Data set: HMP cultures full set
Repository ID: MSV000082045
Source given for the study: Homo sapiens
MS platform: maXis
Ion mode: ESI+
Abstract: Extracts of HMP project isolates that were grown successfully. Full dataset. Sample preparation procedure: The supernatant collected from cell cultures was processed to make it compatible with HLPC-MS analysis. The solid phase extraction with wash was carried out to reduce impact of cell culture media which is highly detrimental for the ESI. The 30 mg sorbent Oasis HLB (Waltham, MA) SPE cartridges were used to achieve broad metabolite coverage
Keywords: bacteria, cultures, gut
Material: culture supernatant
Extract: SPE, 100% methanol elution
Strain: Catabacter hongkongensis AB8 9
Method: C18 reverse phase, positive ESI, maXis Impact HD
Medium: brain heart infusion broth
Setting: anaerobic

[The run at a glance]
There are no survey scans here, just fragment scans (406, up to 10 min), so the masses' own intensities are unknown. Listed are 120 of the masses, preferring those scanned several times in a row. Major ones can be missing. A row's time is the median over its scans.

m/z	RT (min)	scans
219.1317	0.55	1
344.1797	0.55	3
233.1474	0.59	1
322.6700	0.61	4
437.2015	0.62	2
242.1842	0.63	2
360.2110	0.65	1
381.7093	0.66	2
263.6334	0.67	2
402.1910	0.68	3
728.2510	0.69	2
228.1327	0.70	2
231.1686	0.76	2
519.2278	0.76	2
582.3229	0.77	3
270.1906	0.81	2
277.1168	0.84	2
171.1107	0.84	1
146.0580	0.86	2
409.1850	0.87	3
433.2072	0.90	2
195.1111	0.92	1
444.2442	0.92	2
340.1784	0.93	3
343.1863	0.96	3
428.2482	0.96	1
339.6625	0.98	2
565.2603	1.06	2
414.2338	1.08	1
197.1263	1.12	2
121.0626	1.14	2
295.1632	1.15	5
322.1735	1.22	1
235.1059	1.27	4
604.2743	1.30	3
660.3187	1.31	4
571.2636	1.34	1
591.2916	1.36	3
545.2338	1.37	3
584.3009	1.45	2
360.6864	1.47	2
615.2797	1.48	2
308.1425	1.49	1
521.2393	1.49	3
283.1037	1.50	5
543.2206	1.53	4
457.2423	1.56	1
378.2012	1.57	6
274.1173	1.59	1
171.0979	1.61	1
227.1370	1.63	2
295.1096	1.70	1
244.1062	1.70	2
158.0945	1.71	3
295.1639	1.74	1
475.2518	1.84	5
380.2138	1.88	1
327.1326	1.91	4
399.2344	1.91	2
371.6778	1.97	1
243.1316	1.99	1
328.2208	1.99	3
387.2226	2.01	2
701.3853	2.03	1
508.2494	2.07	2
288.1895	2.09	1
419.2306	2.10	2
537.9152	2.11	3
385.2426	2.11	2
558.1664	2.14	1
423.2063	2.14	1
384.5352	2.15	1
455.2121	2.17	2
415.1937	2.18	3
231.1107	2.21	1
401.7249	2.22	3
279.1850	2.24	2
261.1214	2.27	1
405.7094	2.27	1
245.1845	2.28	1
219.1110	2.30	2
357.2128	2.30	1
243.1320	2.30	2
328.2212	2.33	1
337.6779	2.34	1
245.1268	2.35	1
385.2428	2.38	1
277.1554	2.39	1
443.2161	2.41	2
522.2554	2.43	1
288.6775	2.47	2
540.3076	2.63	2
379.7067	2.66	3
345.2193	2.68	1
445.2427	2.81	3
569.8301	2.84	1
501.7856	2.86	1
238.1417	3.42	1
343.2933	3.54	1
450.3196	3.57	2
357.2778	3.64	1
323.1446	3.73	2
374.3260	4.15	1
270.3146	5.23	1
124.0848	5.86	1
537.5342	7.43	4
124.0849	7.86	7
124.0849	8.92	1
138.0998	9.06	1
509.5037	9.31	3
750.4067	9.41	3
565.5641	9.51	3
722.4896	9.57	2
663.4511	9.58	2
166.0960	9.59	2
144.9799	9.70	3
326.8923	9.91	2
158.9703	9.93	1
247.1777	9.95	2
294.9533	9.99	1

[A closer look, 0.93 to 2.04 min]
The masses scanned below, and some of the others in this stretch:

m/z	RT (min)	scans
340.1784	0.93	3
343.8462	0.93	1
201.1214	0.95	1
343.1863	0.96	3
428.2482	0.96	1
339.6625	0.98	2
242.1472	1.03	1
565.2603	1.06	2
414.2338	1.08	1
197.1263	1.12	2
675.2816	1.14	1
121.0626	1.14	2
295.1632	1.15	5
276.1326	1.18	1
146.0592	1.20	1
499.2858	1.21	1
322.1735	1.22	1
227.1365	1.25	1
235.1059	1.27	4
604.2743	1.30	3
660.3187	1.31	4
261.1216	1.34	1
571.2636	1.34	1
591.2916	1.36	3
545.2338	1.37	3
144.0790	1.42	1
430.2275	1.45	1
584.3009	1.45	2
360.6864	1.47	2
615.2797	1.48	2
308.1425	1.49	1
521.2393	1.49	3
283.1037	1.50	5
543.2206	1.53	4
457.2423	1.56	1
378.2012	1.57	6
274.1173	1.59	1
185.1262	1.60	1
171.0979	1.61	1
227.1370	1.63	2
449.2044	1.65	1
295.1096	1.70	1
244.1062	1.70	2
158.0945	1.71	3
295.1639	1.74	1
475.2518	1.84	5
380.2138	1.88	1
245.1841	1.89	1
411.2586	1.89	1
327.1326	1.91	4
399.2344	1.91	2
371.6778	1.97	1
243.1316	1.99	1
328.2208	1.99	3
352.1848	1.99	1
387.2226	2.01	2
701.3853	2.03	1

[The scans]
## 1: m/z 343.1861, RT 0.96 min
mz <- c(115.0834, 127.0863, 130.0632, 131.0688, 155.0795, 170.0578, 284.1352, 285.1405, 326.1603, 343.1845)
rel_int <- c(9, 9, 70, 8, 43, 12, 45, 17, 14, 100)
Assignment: C17H23N6O2+; most likely C17H22N6O2 as [M+H]+. No structure assigned. A better scan would help confirm this.
Chance of each structure for C17H22N6O2 [M+H]+: NC(N)=NCCCC1NC(=O)C(Cc2c[nH]c3ccccc23)NC1=O 0.45 | none of these 0.55
Fragment ions: 127.0863: C6H11N2O+ | 155.0795: C5H9N5O+• | 170.0578: C9H6N4+• | 284.1352: C14H16N6O+• | 326.1603: C17H20N5O2+ | 343.1845: precursor

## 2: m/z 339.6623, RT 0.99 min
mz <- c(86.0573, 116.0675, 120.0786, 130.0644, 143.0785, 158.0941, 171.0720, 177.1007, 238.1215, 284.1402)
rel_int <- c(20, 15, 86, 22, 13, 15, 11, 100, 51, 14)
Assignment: By mass alone: 130.0644 C9H8N+.

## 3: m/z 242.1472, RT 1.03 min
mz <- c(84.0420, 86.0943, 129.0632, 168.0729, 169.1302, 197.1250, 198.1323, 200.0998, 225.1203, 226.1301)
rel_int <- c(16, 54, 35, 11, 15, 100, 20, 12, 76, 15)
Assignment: Losses from the precursor: NH3 to 225.1203, C3H6 to 200.0998, CH3NO to 197.1250.

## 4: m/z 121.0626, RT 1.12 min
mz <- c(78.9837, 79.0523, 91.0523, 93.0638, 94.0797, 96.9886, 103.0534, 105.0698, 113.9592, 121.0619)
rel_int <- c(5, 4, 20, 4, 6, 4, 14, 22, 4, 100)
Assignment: Losses from the precursor: CH2O to 91.0523, C2H2O to 79.0523. By mass alone: 103.0534 C8H7+.

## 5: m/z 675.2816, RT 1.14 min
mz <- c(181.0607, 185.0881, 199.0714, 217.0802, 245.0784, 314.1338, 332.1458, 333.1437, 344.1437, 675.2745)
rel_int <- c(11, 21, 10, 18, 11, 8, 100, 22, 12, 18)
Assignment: C27H43N6O14+; most likely C27H42N6O14 as [M+H]+. No structure assigned. Class: Polypeptides. A better scan would help confirm this.
Fragment ions: 181.0607: C8H9N2O3+ | 217.0802: C8H13N2O5+ | 314.1338: C13H20N3O6+

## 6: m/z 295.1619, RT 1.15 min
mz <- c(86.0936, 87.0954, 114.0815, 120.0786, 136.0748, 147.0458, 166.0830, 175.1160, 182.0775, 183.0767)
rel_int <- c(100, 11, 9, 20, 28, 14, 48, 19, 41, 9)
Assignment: No confident match or formula.

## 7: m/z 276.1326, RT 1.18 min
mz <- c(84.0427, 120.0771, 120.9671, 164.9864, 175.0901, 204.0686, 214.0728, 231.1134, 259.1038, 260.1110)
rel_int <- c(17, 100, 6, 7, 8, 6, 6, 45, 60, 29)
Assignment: C14H18N3O3+; most likely C14H17N3O3 as [M+H]+. No structure assigned. A better scan would help confirm this.
Fragment ions: 120.0771: C3H10N3O2+ | 231.1134: C13H15N2O2+

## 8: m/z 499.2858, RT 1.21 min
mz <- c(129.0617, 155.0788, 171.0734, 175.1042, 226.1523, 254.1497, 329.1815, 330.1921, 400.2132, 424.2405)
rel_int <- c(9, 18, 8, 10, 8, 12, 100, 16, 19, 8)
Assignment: Best ion formula, uncertain: C22H39N6O7+. A better scan would help confirm this.
Chance of each structure for C22H38N6O7 [M+H]+: CC(NC(=O)C(N)C(C)C)C(=O)N1CCCC1C(=O)NCC(=O)NC(C(=O)NCC(=O)O)C(C)C 0.12 | CCC(C)C(NC(=O)CN)C(=O)N1CCCC1C(=O)NCC(=O)NC(C(=O)NCC(=O)O)C(C)C 0.06 | none of these 0.82
Fragment ions: 155.0788: C5H9N5O+• | 254.1497: C12H20N3O3+ | 329.1815: C14H25N4O5+ | 424.2405: C21H34N3O6+

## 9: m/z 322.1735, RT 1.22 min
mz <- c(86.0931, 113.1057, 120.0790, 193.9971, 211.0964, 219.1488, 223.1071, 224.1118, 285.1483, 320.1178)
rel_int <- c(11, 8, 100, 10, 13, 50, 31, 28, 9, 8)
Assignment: C16H24N3O4+; most likely C16H23N3O4 as [M+H]+. No structure assigned. A better scan would help confirm this.
Chance of each structure for C16H23N3O4 [M+H]+: Phe-Val-Gly, CC(C)C(NC(=O)C(N)Cc1ccccc1)C(=O)NCC(=O)O 0.16 | Val-Phe-Gly, CC(C)C(N)C(=O)NC(Cc1ccccc1)C(=O)NCC(=O)O 0.04 | none of these 0.80
Fragment ions: 211.0964: C11H15O4+ | 219.1488: C13H19N2O+ | 223.1071: C11H15N2O3+

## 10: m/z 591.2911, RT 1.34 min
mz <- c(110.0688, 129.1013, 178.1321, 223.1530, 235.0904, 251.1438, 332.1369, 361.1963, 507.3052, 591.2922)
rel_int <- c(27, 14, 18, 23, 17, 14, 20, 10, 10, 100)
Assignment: Unknown.

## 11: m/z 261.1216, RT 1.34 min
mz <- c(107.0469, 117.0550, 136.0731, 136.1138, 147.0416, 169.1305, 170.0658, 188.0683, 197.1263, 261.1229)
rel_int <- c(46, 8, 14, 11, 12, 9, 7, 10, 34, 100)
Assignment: Ion formula C14H17N2O3+; adduct and structure open. A better scan would help confirm this. Some main peaks are unassigned, so the spectrum may be mixed.

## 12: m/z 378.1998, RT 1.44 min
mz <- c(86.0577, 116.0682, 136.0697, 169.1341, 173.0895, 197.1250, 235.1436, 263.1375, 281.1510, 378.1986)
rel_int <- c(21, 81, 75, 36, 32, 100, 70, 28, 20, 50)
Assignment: Best ion formula, uncertain: C19H28N3O5+. A better scan would help confirm this.

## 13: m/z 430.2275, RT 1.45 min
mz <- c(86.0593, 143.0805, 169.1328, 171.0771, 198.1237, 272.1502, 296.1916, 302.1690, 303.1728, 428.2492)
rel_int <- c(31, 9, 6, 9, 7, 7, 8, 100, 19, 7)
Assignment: C18H32N5O7+; most likely C18H31N5O7 as [M+H]+. No structure assigned. A better scan would help confirm this.
Fragment ions: 86.0593: C4H8NO+ | 143.0805: C6H11N2O2+ | 169.1328: C9H17N2O+ | 171.0771: C7H11N2O3+ | 198.1237: C9H16N3O2+ | 272.1502: C13H22NO5+ | 296.1916: C10H26N5O5+ | 302.1690: C13H24N3O5+

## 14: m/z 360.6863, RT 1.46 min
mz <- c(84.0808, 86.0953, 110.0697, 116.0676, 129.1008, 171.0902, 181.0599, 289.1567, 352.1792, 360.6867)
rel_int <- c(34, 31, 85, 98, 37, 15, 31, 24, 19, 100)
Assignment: By mass alone: 86.0953 C5H12N+, 84.0808 C5H10N+.

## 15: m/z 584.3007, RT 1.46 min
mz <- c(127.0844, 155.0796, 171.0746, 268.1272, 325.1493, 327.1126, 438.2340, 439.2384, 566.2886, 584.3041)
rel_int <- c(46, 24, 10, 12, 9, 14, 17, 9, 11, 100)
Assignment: C25H42N7O9+; most likely C25H41N7O9 as [M+H]+. No structure assigned. A better scan would help confirm this.
Fragment ions: 155.0796: C5H9N5O+• | 268.1272: C12H18N3O4+ | 327.1126: C9H19N4O9+ | 438.2340: C20H32N5O6+ | 439.2384: C17H35N4O9+ | 566.2886: C25H40N7O8+ | 584.3041: precursor

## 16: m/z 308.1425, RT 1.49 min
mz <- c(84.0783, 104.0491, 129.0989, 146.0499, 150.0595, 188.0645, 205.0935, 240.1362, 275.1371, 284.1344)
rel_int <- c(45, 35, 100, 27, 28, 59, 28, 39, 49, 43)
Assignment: By mass alone: 104.0491 C7H6N+.

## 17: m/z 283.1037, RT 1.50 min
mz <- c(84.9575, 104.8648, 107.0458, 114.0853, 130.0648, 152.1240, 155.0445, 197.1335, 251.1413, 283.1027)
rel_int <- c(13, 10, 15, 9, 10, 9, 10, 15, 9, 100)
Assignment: Best ion formula, uncertain: C14H16N2NaO3+. This ion alone may not settle the call.

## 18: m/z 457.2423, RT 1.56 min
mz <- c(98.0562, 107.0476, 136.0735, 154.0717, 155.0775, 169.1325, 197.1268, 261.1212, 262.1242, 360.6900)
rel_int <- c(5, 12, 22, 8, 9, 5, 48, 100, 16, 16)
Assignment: Tentatively Mabetailiamide, CC(C)C1NC(=O)C2CCCN2C(=O)C(Cc2ccc(O)cc2)NC(=O)C2CCCN2C1=O or a related isomer (C24H32N4O5, [M+H]+). Class: Carboxylic acids and derivatives.
Fragment ions: 154.0717: C4H12NO5+ | 169.1325: C9H17N2O+ | 197.1268: C10H17N2O2+ | 261.1212: C14H17N2O3+

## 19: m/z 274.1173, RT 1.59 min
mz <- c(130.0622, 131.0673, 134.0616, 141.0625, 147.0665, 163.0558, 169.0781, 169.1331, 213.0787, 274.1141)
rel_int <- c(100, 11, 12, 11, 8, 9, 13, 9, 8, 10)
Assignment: C14H16N3O3+; most likely C14H15N3O3 as [M+H]+. No structure assigned. A better scan would help confirm this.

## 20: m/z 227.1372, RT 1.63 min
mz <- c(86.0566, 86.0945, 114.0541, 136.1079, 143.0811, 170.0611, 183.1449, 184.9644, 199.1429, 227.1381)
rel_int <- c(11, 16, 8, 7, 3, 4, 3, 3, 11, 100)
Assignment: Best ion formula, uncertain: C11H19N2O3+. A better scan would help confirm this.

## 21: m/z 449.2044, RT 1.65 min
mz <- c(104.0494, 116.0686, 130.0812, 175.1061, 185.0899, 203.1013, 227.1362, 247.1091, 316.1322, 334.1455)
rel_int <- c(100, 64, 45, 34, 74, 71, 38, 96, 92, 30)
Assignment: Tentatively CSCCC(NC(=O)C(NC(=O)C(N)C(C)O)C(C)O)C(=O)N1CCCC1C(=O)O or a related isomer (C18H32N4O7S, [M+H]+). Class: Carboxylic acids and derivatives.
Fragment ions: 104.0494: C7H6N+ | 175.1061: C7H15N2O3+ | 203.1013: C8H15N2O4+ | 247.1091: C10H19N2O3S+ | 316.1322: C13H22N3O4S+

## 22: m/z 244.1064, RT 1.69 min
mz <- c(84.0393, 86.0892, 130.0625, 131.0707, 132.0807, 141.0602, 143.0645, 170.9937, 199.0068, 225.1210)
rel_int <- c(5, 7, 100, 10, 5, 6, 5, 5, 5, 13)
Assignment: Best ion formula, uncertain: C13H14N3O2+. A better scan would help confirm this.

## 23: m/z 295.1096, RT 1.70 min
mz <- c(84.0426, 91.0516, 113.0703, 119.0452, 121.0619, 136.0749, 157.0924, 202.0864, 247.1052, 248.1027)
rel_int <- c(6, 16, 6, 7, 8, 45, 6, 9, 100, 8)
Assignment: Best ion formula, uncertain: C14H19N2O3S+. A better scan would help confirm this.
Chance of each structure for C14H18N2O3S [M+H]+: CSCCC1NC(=O)C(Cc2ccc(O)cc2)NC1=O 0.30 | none of these 0.70
Fragment ions: 113.0703: C5H9N2O+ | 119.0452: C3H7N2O3+ | 136.0749: C8H10NO+ | 202.0864: C12H12NO2+ | 247.1052: C13H15N2O3+

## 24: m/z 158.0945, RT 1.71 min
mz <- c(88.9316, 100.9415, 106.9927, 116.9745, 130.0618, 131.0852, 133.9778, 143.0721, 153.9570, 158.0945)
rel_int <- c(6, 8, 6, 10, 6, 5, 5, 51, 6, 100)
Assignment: Losses from the precursor: C2H4 to 130.0618. By mass alone: 131.0852 C10H11+.

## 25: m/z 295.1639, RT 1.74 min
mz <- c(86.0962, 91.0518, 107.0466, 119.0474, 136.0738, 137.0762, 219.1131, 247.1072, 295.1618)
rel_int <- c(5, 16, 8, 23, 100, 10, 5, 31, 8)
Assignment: [M+H]+ of C15H22N2O4; probably H-Tyr-Leu-OH, CC(C)CC(NC(=O)C(N)Cc1ccc(O)cc1)C(=O)O or a near isomer. Class: Carboxylic acids and derivatives.
Fragment ions: 86.0962: C5H12N+ | 219.1131: C12H15N2O2+ | 247.1072: C13H15N2O3+ | 295.1618: precursor

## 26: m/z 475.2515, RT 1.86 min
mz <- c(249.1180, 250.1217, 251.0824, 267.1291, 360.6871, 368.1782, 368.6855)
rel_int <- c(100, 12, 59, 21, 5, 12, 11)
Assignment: Ion formula C22H36N4NaO6+; adduct and structure open. A better scan would help confirm this.

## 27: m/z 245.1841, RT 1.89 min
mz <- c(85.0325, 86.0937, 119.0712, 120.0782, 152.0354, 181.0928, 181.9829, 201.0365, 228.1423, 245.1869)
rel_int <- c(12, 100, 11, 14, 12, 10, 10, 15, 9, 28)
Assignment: Ion formula C12H25N2O3+; adduct and structure open. A better scan would help confirm this. Some main peaks are unassigned, so the spectrum may be mixed.

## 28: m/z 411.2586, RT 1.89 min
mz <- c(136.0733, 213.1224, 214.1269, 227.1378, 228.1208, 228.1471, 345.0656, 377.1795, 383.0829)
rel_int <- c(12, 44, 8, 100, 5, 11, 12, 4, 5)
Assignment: C20H35N4O5+; most likely C20H34N4O5 as [M+H]+. No structure assigned.
Fragment ions: 213.1224: C10H17N2O3+ | 227.1378: C11H19N2O3+

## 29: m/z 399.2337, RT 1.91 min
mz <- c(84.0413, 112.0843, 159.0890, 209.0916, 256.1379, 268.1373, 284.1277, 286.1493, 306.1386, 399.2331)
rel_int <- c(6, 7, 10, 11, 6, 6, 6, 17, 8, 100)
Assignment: C17H31N6O5+; most likely C17H30N6O5 as [M+H]+. No structure assigned. A better scan would help confirm this.
Fragment ions: 209.0916: C10H13N2O3+ | 256.1379: C10H18N5O3+ | 284.1277: C15H16N4O2+• | 286.1493: C11H20N5O4+ | 399.2331: precursor

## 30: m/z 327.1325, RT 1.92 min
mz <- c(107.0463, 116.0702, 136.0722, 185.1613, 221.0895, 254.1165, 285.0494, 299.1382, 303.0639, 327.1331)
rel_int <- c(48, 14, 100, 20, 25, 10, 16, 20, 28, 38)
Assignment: Ion formula C18H19N2O4+; adduct and structure open. A better scan would help confirm this.

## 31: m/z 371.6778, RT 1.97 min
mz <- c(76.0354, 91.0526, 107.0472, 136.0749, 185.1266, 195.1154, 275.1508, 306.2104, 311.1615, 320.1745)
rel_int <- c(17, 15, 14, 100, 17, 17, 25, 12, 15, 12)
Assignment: Unassigned.

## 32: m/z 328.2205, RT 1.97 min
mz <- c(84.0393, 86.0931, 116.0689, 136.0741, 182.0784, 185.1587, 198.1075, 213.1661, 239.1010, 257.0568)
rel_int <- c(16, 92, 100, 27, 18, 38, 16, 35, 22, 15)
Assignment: Ion formula C16H30N3O4+; adduct and structure open. A better scan would help confirm this. Some main peaks are unassigned, so the spectrum may be mixed.

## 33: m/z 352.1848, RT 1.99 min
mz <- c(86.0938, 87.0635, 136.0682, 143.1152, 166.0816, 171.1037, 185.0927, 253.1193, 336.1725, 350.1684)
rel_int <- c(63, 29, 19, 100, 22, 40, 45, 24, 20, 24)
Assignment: Ion formula C17H26N3O5+; adduct and structure open. A better scan would help confirm this.

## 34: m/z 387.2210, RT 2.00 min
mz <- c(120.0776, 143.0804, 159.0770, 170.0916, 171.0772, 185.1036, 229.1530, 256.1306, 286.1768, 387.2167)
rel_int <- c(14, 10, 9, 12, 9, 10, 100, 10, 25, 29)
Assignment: C17H31N4O6+; most likely C17H30N4O6 as [M+H]+. No structure assigned. Class: Polypeptides. A better scan would help confirm this.
Chance of each structure for C17H30N4O6 [M+H]+: CCC(C)C(NC(=O)C1CCCN1C(=O)CNC(=O)C(N)C(C)O)C(=O)O (in silico) 0.09 | CC(C)CC(NC(=O)C1CCCN1C(=O)CNC(=O)C(N)C(C)O)C(=O)O (in silico) 0.07 | none of these 0.84
Fragment ions: 143.0804: C6H11N2O2+ | 159.0770: C6H11N2O3+ | 170.0916: C7H12N3O2+ | 171.0772: C7H11N2O3+ | 185.1036: C7H13N4O2+ | 229.1530: C11H21N2O3+

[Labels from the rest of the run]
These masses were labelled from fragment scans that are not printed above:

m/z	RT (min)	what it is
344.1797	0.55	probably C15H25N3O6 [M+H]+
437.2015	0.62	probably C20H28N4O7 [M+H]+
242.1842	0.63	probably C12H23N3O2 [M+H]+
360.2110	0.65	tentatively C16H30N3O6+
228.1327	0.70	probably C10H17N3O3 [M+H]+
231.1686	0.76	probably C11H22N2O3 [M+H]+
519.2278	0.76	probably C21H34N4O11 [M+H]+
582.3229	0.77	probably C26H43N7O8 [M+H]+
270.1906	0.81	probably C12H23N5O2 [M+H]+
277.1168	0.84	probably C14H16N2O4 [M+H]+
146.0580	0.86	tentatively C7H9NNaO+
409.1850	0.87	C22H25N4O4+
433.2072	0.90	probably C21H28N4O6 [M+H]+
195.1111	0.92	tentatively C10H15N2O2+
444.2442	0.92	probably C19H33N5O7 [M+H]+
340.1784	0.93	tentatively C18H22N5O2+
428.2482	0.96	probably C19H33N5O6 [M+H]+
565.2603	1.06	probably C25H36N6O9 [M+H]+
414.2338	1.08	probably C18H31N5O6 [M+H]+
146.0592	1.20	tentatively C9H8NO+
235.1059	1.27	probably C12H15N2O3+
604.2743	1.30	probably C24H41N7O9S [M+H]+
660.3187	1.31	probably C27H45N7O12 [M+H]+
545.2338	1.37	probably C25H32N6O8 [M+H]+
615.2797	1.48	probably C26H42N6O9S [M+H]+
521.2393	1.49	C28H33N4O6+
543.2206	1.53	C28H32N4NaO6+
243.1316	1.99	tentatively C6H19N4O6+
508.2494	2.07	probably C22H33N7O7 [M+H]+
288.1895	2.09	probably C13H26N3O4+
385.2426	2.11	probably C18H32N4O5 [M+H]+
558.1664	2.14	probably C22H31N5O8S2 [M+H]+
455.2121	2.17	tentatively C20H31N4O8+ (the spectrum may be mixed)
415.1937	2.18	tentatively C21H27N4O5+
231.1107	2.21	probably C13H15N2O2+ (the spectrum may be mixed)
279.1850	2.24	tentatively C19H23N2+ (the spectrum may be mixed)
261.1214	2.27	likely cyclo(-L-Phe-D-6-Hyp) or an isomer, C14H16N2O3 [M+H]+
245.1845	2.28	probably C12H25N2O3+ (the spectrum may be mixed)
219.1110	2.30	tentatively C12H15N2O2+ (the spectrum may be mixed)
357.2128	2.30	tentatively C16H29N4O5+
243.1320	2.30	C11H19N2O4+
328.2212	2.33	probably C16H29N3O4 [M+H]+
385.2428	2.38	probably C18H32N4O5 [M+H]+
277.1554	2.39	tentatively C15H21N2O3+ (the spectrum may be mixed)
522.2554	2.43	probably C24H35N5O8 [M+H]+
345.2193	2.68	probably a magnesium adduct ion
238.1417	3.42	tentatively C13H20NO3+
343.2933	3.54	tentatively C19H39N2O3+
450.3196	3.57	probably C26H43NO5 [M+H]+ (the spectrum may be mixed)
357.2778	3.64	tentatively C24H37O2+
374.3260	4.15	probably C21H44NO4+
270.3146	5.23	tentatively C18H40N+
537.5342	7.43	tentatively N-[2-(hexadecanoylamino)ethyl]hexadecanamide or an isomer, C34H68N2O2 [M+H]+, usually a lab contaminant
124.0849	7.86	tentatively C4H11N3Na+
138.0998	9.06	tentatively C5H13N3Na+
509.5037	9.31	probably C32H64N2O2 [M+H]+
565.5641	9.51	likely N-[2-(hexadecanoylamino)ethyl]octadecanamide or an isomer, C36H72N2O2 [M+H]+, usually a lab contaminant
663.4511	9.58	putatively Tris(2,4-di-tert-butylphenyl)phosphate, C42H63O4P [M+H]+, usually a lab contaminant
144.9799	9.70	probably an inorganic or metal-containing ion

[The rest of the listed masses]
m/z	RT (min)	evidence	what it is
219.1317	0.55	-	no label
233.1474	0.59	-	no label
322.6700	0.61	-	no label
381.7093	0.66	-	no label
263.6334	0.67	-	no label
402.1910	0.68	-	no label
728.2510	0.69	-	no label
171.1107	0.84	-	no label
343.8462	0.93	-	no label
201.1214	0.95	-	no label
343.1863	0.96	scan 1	probably C17H22N6O2 [M+H]+
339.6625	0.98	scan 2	no label
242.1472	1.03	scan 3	no label
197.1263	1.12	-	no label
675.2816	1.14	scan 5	probably C27H42N6O14 [M+H]+
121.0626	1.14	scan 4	no label
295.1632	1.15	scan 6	no label
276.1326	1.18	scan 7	probably C14H17N3O3 [M+H]+
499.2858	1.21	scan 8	tentatively C22H39N6O7+
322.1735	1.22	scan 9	probably C16H23N3O4 [M+H]+
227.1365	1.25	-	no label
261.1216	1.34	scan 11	probably C14H17N2O3+ (the spectrum may be mixed)
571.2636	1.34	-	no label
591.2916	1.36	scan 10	no label
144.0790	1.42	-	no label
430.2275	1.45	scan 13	probably C18H31N5O7 [M+H]+
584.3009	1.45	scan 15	probably C25H41N7O9 [M+H]+
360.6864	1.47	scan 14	no label
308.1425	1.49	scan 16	no label
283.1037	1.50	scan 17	tentatively C14H16N2NaO3+
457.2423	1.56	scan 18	tentatively Mabetailiamide or an isomer, C24H32N4O5 [M+H]+
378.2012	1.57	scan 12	tentatively C19H28N3O5+
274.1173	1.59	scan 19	probably C14H15N3O3 [M+H]+
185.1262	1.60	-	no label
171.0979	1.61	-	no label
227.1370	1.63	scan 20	tentatively C11H19N2O3+
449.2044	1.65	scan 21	tentatively CSCCC(NC(=O)C(NC(=O)C(N)C(C)O)C(C)O)C(=O)N1CCCC1C(=O)O or an isomer, C18H32N4O7S [M+H]+
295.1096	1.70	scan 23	tentatively C14H19N2O3S+
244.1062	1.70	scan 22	tentatively C13H14N3O2+
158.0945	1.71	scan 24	no label
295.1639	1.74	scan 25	likely H-Tyr-Leu-OH or an isomer, C15H22N2O4 [M+H]+
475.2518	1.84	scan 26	probably C22H36N4NaO6+
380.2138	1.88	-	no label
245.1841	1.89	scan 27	probably C12H25N2O3+ (the spectrum may be mixed)
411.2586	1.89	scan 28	probably C20H34N4O5 [M+H]+
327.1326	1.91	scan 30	probably C18H19N2O4+
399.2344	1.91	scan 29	probably C17H30N6O5 [M+H]+
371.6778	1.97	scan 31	no label
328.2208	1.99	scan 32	probably C16H30N3O4+ (the spectrum may be mixed)
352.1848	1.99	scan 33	probably C17H26N3O5+
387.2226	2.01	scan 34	probably C17H30N4O6 [M+H]+
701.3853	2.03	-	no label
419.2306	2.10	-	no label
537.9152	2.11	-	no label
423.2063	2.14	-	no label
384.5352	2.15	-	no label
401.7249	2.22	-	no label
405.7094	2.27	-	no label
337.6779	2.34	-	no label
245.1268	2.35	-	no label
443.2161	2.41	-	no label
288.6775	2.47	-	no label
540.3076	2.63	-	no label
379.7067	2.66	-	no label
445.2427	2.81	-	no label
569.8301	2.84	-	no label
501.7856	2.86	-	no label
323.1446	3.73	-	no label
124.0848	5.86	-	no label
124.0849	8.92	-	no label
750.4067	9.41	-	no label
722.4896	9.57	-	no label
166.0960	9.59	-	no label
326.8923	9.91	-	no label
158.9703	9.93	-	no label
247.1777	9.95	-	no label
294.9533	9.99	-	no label